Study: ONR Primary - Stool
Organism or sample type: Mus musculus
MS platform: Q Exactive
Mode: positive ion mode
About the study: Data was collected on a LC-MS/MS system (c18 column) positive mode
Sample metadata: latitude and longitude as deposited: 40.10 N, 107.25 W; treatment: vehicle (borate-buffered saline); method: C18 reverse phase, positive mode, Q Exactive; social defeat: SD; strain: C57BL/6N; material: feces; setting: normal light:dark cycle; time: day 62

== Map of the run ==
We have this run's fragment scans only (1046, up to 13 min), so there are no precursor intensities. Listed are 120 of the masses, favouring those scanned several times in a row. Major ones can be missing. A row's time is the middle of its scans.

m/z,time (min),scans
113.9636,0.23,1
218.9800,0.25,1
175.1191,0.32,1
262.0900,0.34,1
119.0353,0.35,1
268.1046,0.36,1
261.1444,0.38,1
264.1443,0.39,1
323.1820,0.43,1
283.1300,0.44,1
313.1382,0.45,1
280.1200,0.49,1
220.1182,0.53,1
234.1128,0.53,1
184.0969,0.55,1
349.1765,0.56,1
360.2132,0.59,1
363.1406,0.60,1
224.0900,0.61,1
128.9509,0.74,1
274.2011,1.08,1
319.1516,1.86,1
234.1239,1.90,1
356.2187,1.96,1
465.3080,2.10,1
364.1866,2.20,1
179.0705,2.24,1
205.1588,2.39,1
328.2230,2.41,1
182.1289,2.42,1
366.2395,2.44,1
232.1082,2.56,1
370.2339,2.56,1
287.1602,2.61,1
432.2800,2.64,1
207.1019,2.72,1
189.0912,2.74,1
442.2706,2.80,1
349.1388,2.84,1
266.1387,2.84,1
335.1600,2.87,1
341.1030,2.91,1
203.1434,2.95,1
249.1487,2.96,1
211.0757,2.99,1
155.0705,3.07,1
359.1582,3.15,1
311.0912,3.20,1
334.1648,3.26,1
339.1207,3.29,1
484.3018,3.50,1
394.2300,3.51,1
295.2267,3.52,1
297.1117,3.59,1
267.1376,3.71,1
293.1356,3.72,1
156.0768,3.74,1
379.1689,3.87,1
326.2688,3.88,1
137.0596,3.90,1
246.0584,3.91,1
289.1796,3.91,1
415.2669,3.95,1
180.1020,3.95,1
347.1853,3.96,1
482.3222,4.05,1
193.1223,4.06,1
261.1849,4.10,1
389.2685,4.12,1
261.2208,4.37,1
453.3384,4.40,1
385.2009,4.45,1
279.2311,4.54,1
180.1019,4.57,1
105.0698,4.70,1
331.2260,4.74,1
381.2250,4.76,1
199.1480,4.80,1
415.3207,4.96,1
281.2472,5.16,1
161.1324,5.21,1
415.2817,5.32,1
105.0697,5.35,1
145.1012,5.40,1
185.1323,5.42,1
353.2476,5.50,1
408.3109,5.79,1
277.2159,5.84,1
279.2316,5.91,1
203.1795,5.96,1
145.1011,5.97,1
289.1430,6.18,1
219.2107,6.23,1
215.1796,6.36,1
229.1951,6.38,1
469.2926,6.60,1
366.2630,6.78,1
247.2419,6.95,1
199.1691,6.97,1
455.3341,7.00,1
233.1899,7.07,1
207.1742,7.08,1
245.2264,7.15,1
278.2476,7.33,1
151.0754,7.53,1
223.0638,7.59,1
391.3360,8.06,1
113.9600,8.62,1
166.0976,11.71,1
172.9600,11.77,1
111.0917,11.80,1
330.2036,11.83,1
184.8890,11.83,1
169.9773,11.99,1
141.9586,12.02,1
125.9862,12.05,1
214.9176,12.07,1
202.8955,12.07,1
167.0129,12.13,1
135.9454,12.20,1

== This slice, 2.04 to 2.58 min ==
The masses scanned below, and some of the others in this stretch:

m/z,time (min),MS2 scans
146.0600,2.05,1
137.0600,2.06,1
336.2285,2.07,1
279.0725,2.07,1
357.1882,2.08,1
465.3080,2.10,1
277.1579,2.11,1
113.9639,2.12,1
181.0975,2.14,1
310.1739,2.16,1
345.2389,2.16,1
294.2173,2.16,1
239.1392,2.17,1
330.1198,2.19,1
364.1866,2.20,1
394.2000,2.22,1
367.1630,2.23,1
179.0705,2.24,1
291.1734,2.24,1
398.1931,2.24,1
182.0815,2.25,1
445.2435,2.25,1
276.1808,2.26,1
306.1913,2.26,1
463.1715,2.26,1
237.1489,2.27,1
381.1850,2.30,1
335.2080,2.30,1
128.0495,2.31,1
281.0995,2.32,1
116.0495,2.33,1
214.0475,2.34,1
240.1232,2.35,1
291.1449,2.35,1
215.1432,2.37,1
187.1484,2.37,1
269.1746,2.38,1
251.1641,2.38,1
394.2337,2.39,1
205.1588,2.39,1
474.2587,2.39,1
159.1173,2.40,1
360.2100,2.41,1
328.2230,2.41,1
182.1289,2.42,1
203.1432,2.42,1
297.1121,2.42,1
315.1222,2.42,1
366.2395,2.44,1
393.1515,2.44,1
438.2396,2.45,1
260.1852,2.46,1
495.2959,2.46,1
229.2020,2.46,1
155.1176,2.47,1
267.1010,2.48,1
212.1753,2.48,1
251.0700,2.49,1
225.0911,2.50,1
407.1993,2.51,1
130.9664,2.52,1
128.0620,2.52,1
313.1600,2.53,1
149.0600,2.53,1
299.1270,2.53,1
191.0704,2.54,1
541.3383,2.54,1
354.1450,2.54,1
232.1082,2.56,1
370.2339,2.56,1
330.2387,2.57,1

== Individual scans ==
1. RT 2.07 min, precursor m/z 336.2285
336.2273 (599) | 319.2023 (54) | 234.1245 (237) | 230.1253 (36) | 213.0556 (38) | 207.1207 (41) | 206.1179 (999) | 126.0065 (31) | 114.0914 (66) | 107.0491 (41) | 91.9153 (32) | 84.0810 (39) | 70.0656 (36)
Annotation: C18H30N3O3+; most likely C18H29N3O3 as [M+H]+. No structure assigned. Confidence 0.94.
Candidates for C18H29N3O3 [M+H]+, with the chance of each: CC(=O)NCCCCNCCCNC(=O)CCc1ccc(O)cc1 (in silico) (0.22); something else (0.78)
Peak assignments: 107.0491 C7H7O+; 114.0914 C6H12NO+; 206.1179 C12H16NO2+ (loss of C6H14N2O); 234.1245 C12H16N3O2+ (loss of C6H14O); 319.2023 C18H27N2O3+ (loss of NH3); 336.2273 C18H30N3O3+ (precursor)

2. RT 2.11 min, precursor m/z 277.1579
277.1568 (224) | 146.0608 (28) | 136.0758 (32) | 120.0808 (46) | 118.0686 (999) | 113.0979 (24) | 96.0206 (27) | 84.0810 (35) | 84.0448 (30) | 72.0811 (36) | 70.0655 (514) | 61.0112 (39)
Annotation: C12H25N2O3S+; most likely C12H24N2O3S as [M+H]+. No structure assigned. Confidence 0.99.
Peak assignments: 70.0655 C4H8N+; 118.0686 C5H12NS+ (loss of C7H13NO3); 120.0808 C8H10N+; 277.1568 C12H25N2O3S+ (precursor)

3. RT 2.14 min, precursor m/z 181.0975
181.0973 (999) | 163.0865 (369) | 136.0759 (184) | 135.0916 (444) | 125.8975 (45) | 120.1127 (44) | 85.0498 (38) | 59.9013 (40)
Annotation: The ion is C9H13N2O2+. Confidence 0.99.
Peak assignments: 135.0916 C8H11N2+ (loss of CH2O2); 136.0759 C8H10NO+ (loss of CH3NO); 163.0865 C9H11N2O+ (loss of H2O); 181.0973 C9H13N2O2+ (precursor)

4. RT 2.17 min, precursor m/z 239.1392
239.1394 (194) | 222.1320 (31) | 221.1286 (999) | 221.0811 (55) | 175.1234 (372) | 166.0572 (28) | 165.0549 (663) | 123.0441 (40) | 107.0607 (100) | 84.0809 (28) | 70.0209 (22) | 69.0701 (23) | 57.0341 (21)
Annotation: The ion is C12H19N2O3+. Confidence 0.99.
Candidates for C12H18N2O3 [M+H]+, with the chance of each: NCCCNC(Cc1ccc(O)cc1)C(=O)O (0.12); something else (0.88)
Peak assignments: 107.0607 C6H7N2+ (loss of C6H12O3); 123.0441 C7H7O2+ (loss of C5H12N2O); 165.0549 C9H9O3+ (loss of C3H10N2); 175.1234 C11H15N2+ (loss of CH2O2 + H2O); 221.1286 C12H17N2O2+ (loss of H2O); 239.1394 C12H19N2O3+ (precursor)

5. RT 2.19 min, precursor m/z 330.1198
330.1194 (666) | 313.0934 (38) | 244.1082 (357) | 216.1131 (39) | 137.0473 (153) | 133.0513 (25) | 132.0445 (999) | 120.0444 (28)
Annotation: Ion C15H16N5O4+; neutral C15H15N5O4, RDBE 11; structure open.
Peak assignments: 132.0445 C8H6NO+ (loss of C7H10N4O3); 137.0473 C7H7NO2+•; 244.1082 C13H14N3O2+ (loss of C2H2N2O2); 330.1194 C15H16N5O4+ (precursor)

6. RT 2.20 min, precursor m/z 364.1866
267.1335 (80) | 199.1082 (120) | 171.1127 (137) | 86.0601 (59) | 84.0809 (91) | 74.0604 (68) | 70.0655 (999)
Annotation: Likely Pro-Thr-Phe, CC(O)C(NC(=O)C1CCCN1)C(=O)NC(Cc1ccccc1)C(=O)O or a close isomer (C18H25N3O5, [M+H]+). Confidence 0.71.
Peak assignments: 70.0655 C4H8N+; 74.0604 C3H8NO+; 84.0809 C5H10N+; 86.0601 C4H8NO+; 171.1127 C8H15N2O2+ (loss of C10H11NO3); 199.1082 C9H15N2O3+ (loss of C9H11NO2); 267.1335 C13H19N2O4+ (loss of C5H7NO)

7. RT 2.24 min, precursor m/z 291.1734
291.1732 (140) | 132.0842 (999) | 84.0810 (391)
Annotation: C13H27N2O3S+; most likely C13H26N2O3S as [M+H]+. No structure assigned. Confidence 1.00.
Peak assignments: 84.0810 C5H10N+; 132.0842 C6H14NS+ (loss of C7H13NO3); 291.1732 C13H27N2O3S+ (precursor)

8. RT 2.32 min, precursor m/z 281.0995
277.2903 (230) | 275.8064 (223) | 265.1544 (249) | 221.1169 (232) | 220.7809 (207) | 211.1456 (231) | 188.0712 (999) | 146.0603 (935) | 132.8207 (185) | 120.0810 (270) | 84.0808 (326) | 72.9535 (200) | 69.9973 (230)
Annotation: Small ions: 120.0810 C8H10N+, 84.0808 C5H10N+. Commonly read as 120.0810 (phenylalanine immonium), 84.0808 (lysine or pipecolate immonium), though other structures fit. Formula: undetermined. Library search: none.

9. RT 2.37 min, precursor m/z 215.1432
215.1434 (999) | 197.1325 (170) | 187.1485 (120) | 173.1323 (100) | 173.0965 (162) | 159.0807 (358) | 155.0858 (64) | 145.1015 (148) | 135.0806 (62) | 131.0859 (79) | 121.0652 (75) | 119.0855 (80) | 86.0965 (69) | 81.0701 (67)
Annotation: Level 4: C15H19O+.
Peak assignments: 81.0701 C6H9+ (loss of C9H10O); 119.0855 C9H11+ (loss of C6H8O); 121.0652 C8H9O+ (loss of C7H10); 131.0859 C10H11+ (loss of C5H8O); 135.0806 C9H11O+ (loss of C6H8); 145.1015 C11H13+ (loss of C4H6O); 155.0858 C12H11+ (loss of C3H8O); 159.0807 C11H11O+ (loss of C4H8); 173.0965 C12H13O+ (loss of C3H6); 173.1323 C13H17+ (loss of C2H2O); 187.1485 C14H19+ (loss of CO); 197.1325 C15H17+ (loss of H2O); 215.1434 C15H19O+ (precursor)

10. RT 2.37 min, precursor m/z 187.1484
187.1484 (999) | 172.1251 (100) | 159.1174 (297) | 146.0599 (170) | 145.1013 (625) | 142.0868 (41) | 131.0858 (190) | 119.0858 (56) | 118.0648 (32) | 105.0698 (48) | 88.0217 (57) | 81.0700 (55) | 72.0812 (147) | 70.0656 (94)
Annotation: Mass differences fit C2H4 to 159.1174, C3H6 to 145.1013, C4H8 to 131.0858. Small ions: 159.1174 C12H15+, 145.1013 C11H13+, 131.0858 C10H11+, 119.0858 C9H11+, 105.0698 C8H9+, 81.0700 C6H9+. Formula: undetermined. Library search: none.

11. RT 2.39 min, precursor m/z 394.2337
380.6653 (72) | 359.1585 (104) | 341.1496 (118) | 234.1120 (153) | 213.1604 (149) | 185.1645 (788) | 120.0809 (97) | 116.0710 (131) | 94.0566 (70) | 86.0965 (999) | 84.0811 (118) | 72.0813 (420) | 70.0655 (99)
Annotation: C20H32N3O5+; most likely C20H31N3O5 as [M+H]+. No structure assigned. Confidence 0.97.
Candidates for C20H31N3O5 [M+H]+, with the chance of each: Ile-Val-Tyr, CCC(C)C(N)C(=O)NC(C(=O)NC(Cc1ccc(O)cc1)C(=O)O)C(C)C (0.06); Val-Ile-Tyr, CCC(C)C(NC(=O)C(N)C(C)C)C(=O)NC(Cc1ccc(O)cc1)C(=O)O (0.05); something else (0.89)
Peak assignments: 70.0655 C4H8N+; 72.0813 C4H10N+; 84.0811 C5H10N+; 86.0965 C5H12N+; 116.0710 C5H10NO2+; 120.0809 C8H10N+; 185.1645 C10H21N2O+; 213.1604 C11H21N2O2+ (loss of C9H11NO3); 234.1120 C13H16NO3+ (loss of C7H16N2O2)

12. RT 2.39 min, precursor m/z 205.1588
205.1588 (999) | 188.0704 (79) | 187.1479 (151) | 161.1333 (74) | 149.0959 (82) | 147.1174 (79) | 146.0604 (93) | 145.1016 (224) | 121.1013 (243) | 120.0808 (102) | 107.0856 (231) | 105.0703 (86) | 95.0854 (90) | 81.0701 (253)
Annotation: Level 4: C14H21O+.
Peak assignments: 81.0701 C6H9+ (loss of C8H12O); 95.0854 C7H11+ (loss of C7H10O); 105.0703 C8H9+ (loss of C6H12O); 107.0856 C8H11+ (loss of C6H10O); 121.1013 C9H13+ (loss of C5H8O); 145.1016 C11H13+ (loss of C3H8O); 147.1174 C11H15+ (loss of C3H6O); 149.0959 C10H13O+ (loss of C4H8); 161.1333 C12H17+ (loss of C2H4O); 187.1479 C14H19+ (loss of H2O); 205.1588 C14H21O+ (precursor)

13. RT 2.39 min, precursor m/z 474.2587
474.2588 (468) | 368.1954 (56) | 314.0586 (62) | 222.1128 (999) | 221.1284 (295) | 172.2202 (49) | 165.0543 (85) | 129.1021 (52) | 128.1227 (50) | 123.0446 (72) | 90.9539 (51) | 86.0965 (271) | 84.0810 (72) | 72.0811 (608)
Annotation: Small ions: 129.1021 C6H13N2O+, 123.0446 C7H7O2+, 86.0965 C5H12N+, 84.0810 C5H10N+, 72.0811 C4H10N+. Commonly read as 86.0965 (leucine or isoleucine immonium), though other structures fit. Formula: undetermined. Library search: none.

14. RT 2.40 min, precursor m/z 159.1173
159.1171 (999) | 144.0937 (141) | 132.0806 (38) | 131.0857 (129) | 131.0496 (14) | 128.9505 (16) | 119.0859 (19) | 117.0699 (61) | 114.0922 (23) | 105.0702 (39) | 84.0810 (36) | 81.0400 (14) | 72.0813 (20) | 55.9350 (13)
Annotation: Mass differences fit C2H4 to 131.0857, C3H6 to 117.0699. Small ions: 131.0857 C10H11+, 119.0859 C9H11+, 117.0699 C9H9+, 105.0702 C8H9+. Formula: undetermined. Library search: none.

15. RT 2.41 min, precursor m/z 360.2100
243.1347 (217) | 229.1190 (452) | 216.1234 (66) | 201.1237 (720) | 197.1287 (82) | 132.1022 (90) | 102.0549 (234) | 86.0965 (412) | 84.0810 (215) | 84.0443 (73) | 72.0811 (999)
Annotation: Small ions: 132.1022 C6H14NO2+, 102.0549 C4H8NO2+, 86.0965 C5H12N+, 84.0810 C5H10N+, 84.0443 C4H6NO+, 72.0811 C4H10N+. Commonly read as 86.0965 (leucine or isoleucine immonium), 84.0810 (lysine or pipecolate immonium), though other structures fit. Formula: undetermined. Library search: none.

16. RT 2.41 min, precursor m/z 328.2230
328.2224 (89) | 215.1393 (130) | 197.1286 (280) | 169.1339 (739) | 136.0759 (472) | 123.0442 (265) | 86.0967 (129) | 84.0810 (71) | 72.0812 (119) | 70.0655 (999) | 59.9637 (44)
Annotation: C16H30N3O4+; most likely C16H29N3O4 as [M+H]+. No structure assigned. Confidence 0.98.
Candidates for C16H29N3O4 [M+H]+, with the chance of each: Pro-Val-Ile, CCC(C)C(NC(=O)C(NC(=O)C1CCCN1)C(C)C)C(=O)O (0.08); Diprotin B, CC(C)CC(NC(=O)C1CCCN1C(=O)C(N)C(C)C)C(=O)O (0.05); something else (0.87)
Peak assignments: 70.0655 C4H8N+; 72.0812 C4H10N+; 84.0810 C5H10N+; 86.0967 C5H12N+; 123.0442 C7H7O2+; 136.0759 C8H10NO+ (loss of C8H20N2O3); 169.1339 C9H17N2O+ (loss of C7H13NO3); 197.1286 C10H17N2O2+ (loss of C6H13NO2); 215.1393 C10H19N2O3+ (loss of C6H11NO); 328.2224 C16H30N3O4+ (precursor)

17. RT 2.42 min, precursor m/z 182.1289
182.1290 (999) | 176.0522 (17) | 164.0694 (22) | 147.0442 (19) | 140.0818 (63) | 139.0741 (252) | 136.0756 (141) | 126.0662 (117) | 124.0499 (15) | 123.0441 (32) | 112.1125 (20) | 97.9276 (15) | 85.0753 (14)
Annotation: C9H16N3O+; most likely C9H15N3O as [M+H]+. No structure assigned. Confidence 0.86.
Peak assignments: 85.0753 C4H9N2+ (loss of C5H7NO); 112.1125 C7H14N+ (loss of C2H2N2O); 126.0662 C5H8N3O+ (loss of C4H8); 136.0756 C8H10NO+ (loss of CH6N2); 139.0741 C6H9N3O+•; 140.0818 C6H10N3O+ (loss of C3H6); 182.1290 C9H16N3O+ (precursor)

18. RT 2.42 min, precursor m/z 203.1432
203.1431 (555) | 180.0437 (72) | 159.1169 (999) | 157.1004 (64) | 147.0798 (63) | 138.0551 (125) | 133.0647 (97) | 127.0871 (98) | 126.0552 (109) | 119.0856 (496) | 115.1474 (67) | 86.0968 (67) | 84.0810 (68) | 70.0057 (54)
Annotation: The ion is C14H19O+. This scan alone may not settle the call. Confidence 0.97.
Peak assignments: 119.0856 C9H11+ (loss of C5H8O); 133.0647 C9H9O+ (loss of C5H10); 147.0798 C10H11O+ (loss of C4H8); 157.1004 C12H13+ (loss of C2H6O); 159.1169 C12H15+ (loss of C2H4O); 203.1431 C14H19O+ (precursor)

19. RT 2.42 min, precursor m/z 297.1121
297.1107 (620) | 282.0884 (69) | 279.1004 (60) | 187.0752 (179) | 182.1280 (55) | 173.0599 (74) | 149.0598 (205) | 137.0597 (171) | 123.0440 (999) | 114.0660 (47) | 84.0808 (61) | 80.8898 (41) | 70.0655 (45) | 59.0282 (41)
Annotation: Small ions: 123.0440 C7H7O2+, 84.0808 C5H10N+. Formula: undetermined. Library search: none.

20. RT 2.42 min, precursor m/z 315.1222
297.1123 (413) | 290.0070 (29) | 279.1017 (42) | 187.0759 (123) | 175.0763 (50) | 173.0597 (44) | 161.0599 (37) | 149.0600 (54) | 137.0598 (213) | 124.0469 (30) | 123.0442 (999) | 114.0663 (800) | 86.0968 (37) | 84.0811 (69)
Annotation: Best ion formula, uncertain: C18H19O5+. This ion alone may not settle the call. Confidence 0.81.
Peak assignments: 123.0442 C7H7O2+ (loss of C11H12O3); 137.0598 C8H9O2+ (loss of C10H10O3); 149.0600 C9H9O2+ (loss of C9H10O3); 173.0597 C11H9O2+ (loss of C7H10O3); 175.0763 C11H11O2+ (loss of C7H8O3); 187.0759 C12H11O2+ (loss of C6H8O3); 279.1017 C18H15O3+ (loss of 2 H2O); 297.1123 C18H17O4+ (loss of H2O)

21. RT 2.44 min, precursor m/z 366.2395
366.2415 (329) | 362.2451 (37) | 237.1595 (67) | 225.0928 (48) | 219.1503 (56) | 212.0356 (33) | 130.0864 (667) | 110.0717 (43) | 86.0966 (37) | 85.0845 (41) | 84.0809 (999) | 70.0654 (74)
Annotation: Small ions: 130.0864 C6H12NO2+, 84.0809 C5H10N+, 70.0654 C4H8N+. Commonly read as 84.0809 (lysine or pipecolate immonium), though other structures fit. Candidate ion formulas, none certain: C19H32N3O4+, score 0.35. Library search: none.

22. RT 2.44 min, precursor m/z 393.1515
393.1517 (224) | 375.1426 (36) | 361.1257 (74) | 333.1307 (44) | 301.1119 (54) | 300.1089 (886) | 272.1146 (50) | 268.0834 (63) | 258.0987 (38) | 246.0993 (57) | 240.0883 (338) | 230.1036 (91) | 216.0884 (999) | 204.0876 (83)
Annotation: Tentatively COC(=O)NC(C(=O)OC)C(O)Cc1c(C)nc2n(C)c3nc[nH]c3c(=O)n12 (C16H20N6O6, [M+H]+). Confidence 0.67. Class: Carboxylic acids and derivatives.
Candidates for C16H20N6O6 [M+H]+, with the chance of each: COC(=O)NC(C(=O)OC)C(O)Cc1c(C)nc2n(C)c3nc[nH]c3c(=O)n12 (0.67); COC(=O)NC(CC(O)c1c(C)nc2n(C)c3nc[nH]c3c(=O)n12)C(=O)OC (in silico) (0.03); something else (0.30)
Peak assignments: 216.0884 C10H10N5O+ (loss of C6H11NO5); 230.1036 C11H12N5O+ (loss of C5H9NO5); 240.0883 C12H10N5O+ (loss of C4H11NO5); 246.0993 C11H12N5O2+ (loss of C5H9NO4); 268.0834 C13H10N5O2+; 272.1146 C13H14N5O2+ (loss of C3H7NO4); 300.1089 C14H14N5O3+ (loss of C2H7NO3); 333.1307 C14H17N6O4+ (loss of C2H4O2); 361.1257 C15H17N6O5+ (loss of CH4O); 393.1517 C16H21N6O6+ (precursor)

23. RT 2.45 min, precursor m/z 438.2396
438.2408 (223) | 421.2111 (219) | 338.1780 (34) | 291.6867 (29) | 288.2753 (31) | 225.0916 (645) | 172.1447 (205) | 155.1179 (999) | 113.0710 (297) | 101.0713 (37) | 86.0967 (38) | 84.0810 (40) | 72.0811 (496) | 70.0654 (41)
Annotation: [M+H]+ of C25H31N3O4, probably Lunarine, O=C1CCC23C=CC(=O)NCCCCNCCCNC(=O)C=Cc4ccc(c2c4)OC3C1. Confidence 0.72.
Candidates for C25H31N3O4 [M+H]+, with the chance of each: Lunarine, O=C1CCC23C=CC(=O)NCCCCNCCCNC(=O)C=Cc4ccc(c2c4)OC3C1 (0.72); O=C1CCC23C=CC(=O)NCCCNCCCCNC(=O)C=Cc4ccc(c2c4)OC3C1 (0.04); something else (0.24)
Peak assignments: 70.0654 C4H8N+; 72.0811 C4H10N+; 113.0710 C5H9N2O+; 155.1179 C8H15N2O+; 172.1447 C8H18N3O+; 225.0916 C15H13O2+; 421.2111 C25H29N2O4+ (loss of NH3); 438.2408 C25H32N3O4+ (precursor)

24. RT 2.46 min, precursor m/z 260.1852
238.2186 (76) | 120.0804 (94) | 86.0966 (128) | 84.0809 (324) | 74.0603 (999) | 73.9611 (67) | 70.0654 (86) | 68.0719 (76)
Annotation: The ion is C13H26NO4+. Confidence 1.00.
Peak assignments: 70.0654 C4H8N+ (loss of C9H18O4); 74.0603 C3H8NO+ (loss of C10H18O3); 84.0809 C5H10N+ (loss of C8H16O4); 86.0966 C5H12N+ (loss of C8H14O4); 120.0804 C8H10N+

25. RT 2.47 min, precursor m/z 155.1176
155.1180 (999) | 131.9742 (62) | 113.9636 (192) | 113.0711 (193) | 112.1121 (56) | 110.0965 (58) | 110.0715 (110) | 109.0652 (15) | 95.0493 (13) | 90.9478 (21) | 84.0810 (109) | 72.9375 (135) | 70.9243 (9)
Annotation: The ion is C8H15N2O+. May be an in-source fragment.

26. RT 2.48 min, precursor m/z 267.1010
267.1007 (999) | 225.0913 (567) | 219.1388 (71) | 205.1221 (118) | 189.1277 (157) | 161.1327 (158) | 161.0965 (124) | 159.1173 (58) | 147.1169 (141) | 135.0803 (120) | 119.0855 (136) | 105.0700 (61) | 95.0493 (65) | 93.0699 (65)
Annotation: Best ion formula, uncertain: C17H15O3+. This scan alone may not settle the call. Confidence 0.79.
Peak assignments: 93.0699 C7H9+ (loss of C10H6O3); 95.0493 C6H7O+ (loss of C11H8O2); 105.0700 C8H9+ (loss of C9H6O3); 119.0855 C9H11+ (loss of C8H4O3); 135.0803 C9H11O+ (loss of C8H4O2); 225.0913 C15H13O2+ (loss of C2H2O); 267.1007 C17H15O3+ (precursor)

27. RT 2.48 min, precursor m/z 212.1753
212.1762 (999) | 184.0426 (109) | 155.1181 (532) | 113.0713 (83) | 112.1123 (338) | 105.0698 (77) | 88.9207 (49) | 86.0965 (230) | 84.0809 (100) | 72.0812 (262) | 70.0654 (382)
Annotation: C11H22N3O+; most likely C11H21N3O as [M+H]+. No structure assigned. Confidence 0.72.
Peak assignments: 70.0654 C4H8N+ (loss of C7H14N2O); 72.0812 C4H10N+ (loss of C7H12N2O); 84.0809 C5H10N+ (loss of C6H12N2O); 86.0965 C5H12N+ (loss of C6H10N2O); 105.0698 C8H9+; 112.1123 C7H14N+ (loss of C4H8N2O); 113.0713 C5H9N2O+ (loss of C6H13N); 155.1181 C8H15N2O+ (loss of C3H7N); 212.1762 C11H22N3O+ (precursor)

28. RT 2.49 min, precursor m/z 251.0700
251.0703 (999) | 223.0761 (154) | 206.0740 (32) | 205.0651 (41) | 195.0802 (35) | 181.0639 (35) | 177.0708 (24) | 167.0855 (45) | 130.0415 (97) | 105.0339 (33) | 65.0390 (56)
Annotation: The ion is C16H11O3+. Confidence 0.93.
Peak assignments: 65.0390 C5H5+ (loss of C11H6O3); 105.0339 C7H5O+ (loss of C9H6O2); 130.0415 C9H6O+•; 167.0855 C13H11+ (loss of C3O3); 177.0708 C14H9+ (loss of C2H2O3); 195.0802 C14H11O+ (loss of C2O2); 205.0651 C15H9O+ (loss of CH2O2); 223.0761 C15H11O2+ (loss of CO); 251.0703 C16H11O3+ (precursor)

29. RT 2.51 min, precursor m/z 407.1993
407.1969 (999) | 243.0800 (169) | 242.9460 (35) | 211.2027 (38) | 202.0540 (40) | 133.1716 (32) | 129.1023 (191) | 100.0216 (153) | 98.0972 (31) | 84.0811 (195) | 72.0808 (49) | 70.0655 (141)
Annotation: Candidate ion formulas, none certain: C21H31N2O4S+, score 0.53. The first would be C21H30N2O4S as [M+H]+. Assuming C21H31N2O4S+: fragments: 243.0800 C10H15N2O3S+, 202.0540 C8H12NO3S+, 129.1023 C6H13N2O+, 100.0216 C4H6NS+, 98.0972 C6H12N+, 84.0811 C5H10N+, 72.0808 C4H10N+, 70.0655 C4H8N+. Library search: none.

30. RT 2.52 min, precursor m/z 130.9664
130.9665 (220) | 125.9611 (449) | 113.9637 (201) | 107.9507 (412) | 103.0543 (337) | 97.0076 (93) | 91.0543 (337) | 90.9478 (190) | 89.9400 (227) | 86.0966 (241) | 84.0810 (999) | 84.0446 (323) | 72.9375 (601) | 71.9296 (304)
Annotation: Likely inorganic or metal-containing ion. Confidence 0.80.

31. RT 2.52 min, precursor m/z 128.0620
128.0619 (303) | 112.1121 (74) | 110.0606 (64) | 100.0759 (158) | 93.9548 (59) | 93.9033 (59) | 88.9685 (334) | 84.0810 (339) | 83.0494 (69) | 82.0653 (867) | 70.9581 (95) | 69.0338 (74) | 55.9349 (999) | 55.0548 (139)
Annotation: Formula: undetermined. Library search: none.

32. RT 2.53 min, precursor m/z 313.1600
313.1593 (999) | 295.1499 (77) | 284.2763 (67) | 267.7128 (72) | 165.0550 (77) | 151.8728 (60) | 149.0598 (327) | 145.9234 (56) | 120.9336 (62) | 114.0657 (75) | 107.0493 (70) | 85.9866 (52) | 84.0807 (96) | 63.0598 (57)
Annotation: Mass differences fit H2O to 295.1499. Candidate ion formulas, none certain: C11H25N2O8+, score 0.66. The first would be C11H24N2O8 as [M+H]+. Assuming C11H25N2O8+: assigned product ions: 295.1499 C11H23N2O7+, 165.0550 C9H9O3+, 149.0598 C9H9O2+, 107.0493 C7H7O+, 85.9866 C2NO3+, 84.0807 C5H10N+. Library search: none.

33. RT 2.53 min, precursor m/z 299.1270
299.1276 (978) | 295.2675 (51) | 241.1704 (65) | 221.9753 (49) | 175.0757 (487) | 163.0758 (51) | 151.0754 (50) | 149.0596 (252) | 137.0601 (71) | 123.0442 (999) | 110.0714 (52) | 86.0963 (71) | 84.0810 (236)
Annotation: Small ions: 137.0601 C8H9O2+, 123.0442 C7H7O2+, 110.0714 C5H8N3+, 86.0963 C5H12N+, 84.0810 C5H10N+. Commonly read as 84.0810 (lysine or pipecolate immonium), though other structures fit. Candidate ion formulas, none certain: C13H20ClN4O2+, score 0.23. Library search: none.

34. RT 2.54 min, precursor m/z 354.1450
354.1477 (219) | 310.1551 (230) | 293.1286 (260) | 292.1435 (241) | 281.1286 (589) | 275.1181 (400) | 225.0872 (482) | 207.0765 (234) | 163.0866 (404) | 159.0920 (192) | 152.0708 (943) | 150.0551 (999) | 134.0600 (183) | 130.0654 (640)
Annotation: C19H20N3O4+; most likely C19H19N3O4 as [M+H]+. No structure assigned. Confidence 0.87.
Candidates for C19H19N3O4 [M+H]+, with the chance of each: Cc1ncc(CO)c(C2NC(C(=O)O)Cc3c2[nH]c2ccccc32)c1O (0.46); Cc1ncc(CO)c(C=NC(Cc2c[nH]c3ccccc23)C(=O)O)c1O (0.09); O=C(O)C1=CC(=CC=NC(Cc2c[nH]c3ccccc23)C(=O)O)CCN1 (0.03); something else (0.42)
Peak assignments: 130.0654 C9H8N+; 134.0600 C8H8NO+; 150.0551 C8H8NO2+; 152.0708 C8H10NO2+; 159.0920 C10H11N2+ (loss of C9H9NO4); 163.0866 C9H11N2O+ (loss of C10H9NO3); 207.0765 C10H11N2O3+ (loss of C9H9NO); 225.0872 C10H13N2O4+ (loss of C9H7N); 275.1181 C18H15N2O+ (loss of CH5NO3); 281.1286 C17H17N2O2+ (loss of C2H3NO2); 292.1435 C18H18N3O+ (loss of CH2O3); 293.1286 C18H17N2O2+ (loss of CH3NO2); 310.1551 C18H20N3O2+ (loss of CO2); 354.1477 C19H20N3O4+ (precursor)

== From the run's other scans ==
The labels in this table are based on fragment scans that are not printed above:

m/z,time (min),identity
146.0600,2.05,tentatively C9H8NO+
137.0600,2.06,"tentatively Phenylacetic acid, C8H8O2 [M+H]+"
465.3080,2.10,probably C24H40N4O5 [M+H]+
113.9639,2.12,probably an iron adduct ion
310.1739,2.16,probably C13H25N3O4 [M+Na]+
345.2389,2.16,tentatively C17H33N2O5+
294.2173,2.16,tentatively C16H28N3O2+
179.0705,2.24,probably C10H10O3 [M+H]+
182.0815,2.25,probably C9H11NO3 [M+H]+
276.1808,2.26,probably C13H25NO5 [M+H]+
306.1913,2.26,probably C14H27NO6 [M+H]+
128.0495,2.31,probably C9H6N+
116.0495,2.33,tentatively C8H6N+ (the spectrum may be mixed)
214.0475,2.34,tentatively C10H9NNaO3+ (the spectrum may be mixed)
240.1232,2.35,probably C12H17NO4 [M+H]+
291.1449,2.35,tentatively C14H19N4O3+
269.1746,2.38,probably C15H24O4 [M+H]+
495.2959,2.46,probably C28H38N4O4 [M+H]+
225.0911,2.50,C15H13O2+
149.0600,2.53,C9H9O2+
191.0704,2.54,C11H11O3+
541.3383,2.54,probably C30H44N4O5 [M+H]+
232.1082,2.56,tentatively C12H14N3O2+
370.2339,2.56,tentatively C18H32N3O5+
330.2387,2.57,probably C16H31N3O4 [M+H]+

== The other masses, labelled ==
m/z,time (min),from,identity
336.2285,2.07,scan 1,probably C18H29N3O3 [M+H]+
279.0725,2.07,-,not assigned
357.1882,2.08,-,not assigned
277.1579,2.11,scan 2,probably C12H24N2O3S [M+H]+
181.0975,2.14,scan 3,C9H13N2O2+
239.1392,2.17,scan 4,C12H19N2O3+
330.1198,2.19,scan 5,C15H16N5O4+
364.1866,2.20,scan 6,"likely Pro-Thr-Phe or an isomer, C18H25N3O5 [M+H]+"
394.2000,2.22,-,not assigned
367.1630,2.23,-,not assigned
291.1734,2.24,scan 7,probably C13H26N2O3S [M+H]+
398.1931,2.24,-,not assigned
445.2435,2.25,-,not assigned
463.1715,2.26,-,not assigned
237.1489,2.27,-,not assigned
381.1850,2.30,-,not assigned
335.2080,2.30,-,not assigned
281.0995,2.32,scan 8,not assigned
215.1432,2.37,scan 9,C15H19O+
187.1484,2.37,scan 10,not assigned
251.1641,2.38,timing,probably [M+H-H2O]+ of the molecule that gives 269.1746 (C15H24O4)
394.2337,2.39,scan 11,probably C20H31N3O5 [M+H]+
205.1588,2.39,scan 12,C14H21O+
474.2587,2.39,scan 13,not assigned
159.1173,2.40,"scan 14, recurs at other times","not assigned (perhaps background, or a peak's tail)"
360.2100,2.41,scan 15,not assigned
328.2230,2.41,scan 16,probably C16H29N3O4 [M+H]+
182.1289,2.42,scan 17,probably C9H15N3O [M+H]+
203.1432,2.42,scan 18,probably C14H19O+
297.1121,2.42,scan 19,not assigned
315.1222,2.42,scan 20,tentatively C18H19O5+
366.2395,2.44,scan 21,not assigned
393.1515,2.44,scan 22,"tentatively COC(=O)NC(C(=O)OC)C(O)Cc1c(C)nc2n(C)c3nc[nH]c3c(=O)n12, C16H20N6O6 [M+H]+"
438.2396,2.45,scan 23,"likely Lunarine, C25H31N3O4 [M+H]+"
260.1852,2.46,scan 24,C13H26NO4+
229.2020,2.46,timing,probably [M+NH4]+ of the molecule that gives 212.1753 (C11H21N3O)
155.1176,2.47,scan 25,probably C8H15N2O+
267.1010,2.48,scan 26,tentatively C17H15O3+
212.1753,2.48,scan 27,probably C11H21N3O [M+H]+
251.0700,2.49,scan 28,C16H11O3+
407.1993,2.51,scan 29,not assigned
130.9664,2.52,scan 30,probably an inorganic or metal-containing ion
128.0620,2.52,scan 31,not assigned
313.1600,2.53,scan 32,not assigned
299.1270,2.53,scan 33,not assigned
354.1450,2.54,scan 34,probably C19H19N3O4 [M+H]+

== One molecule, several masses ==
- At 2.38 min, 2 masses probably come from one molecule, C15H24O4: 269.1746 [M+H]+ and 251.1641 [M+H-H2O]+.
- At 2.48 min, 2 masses probably come from one molecule, C11H21N3O: 212.1753 [M+H]+ and 229.2020 [M+NH4]+.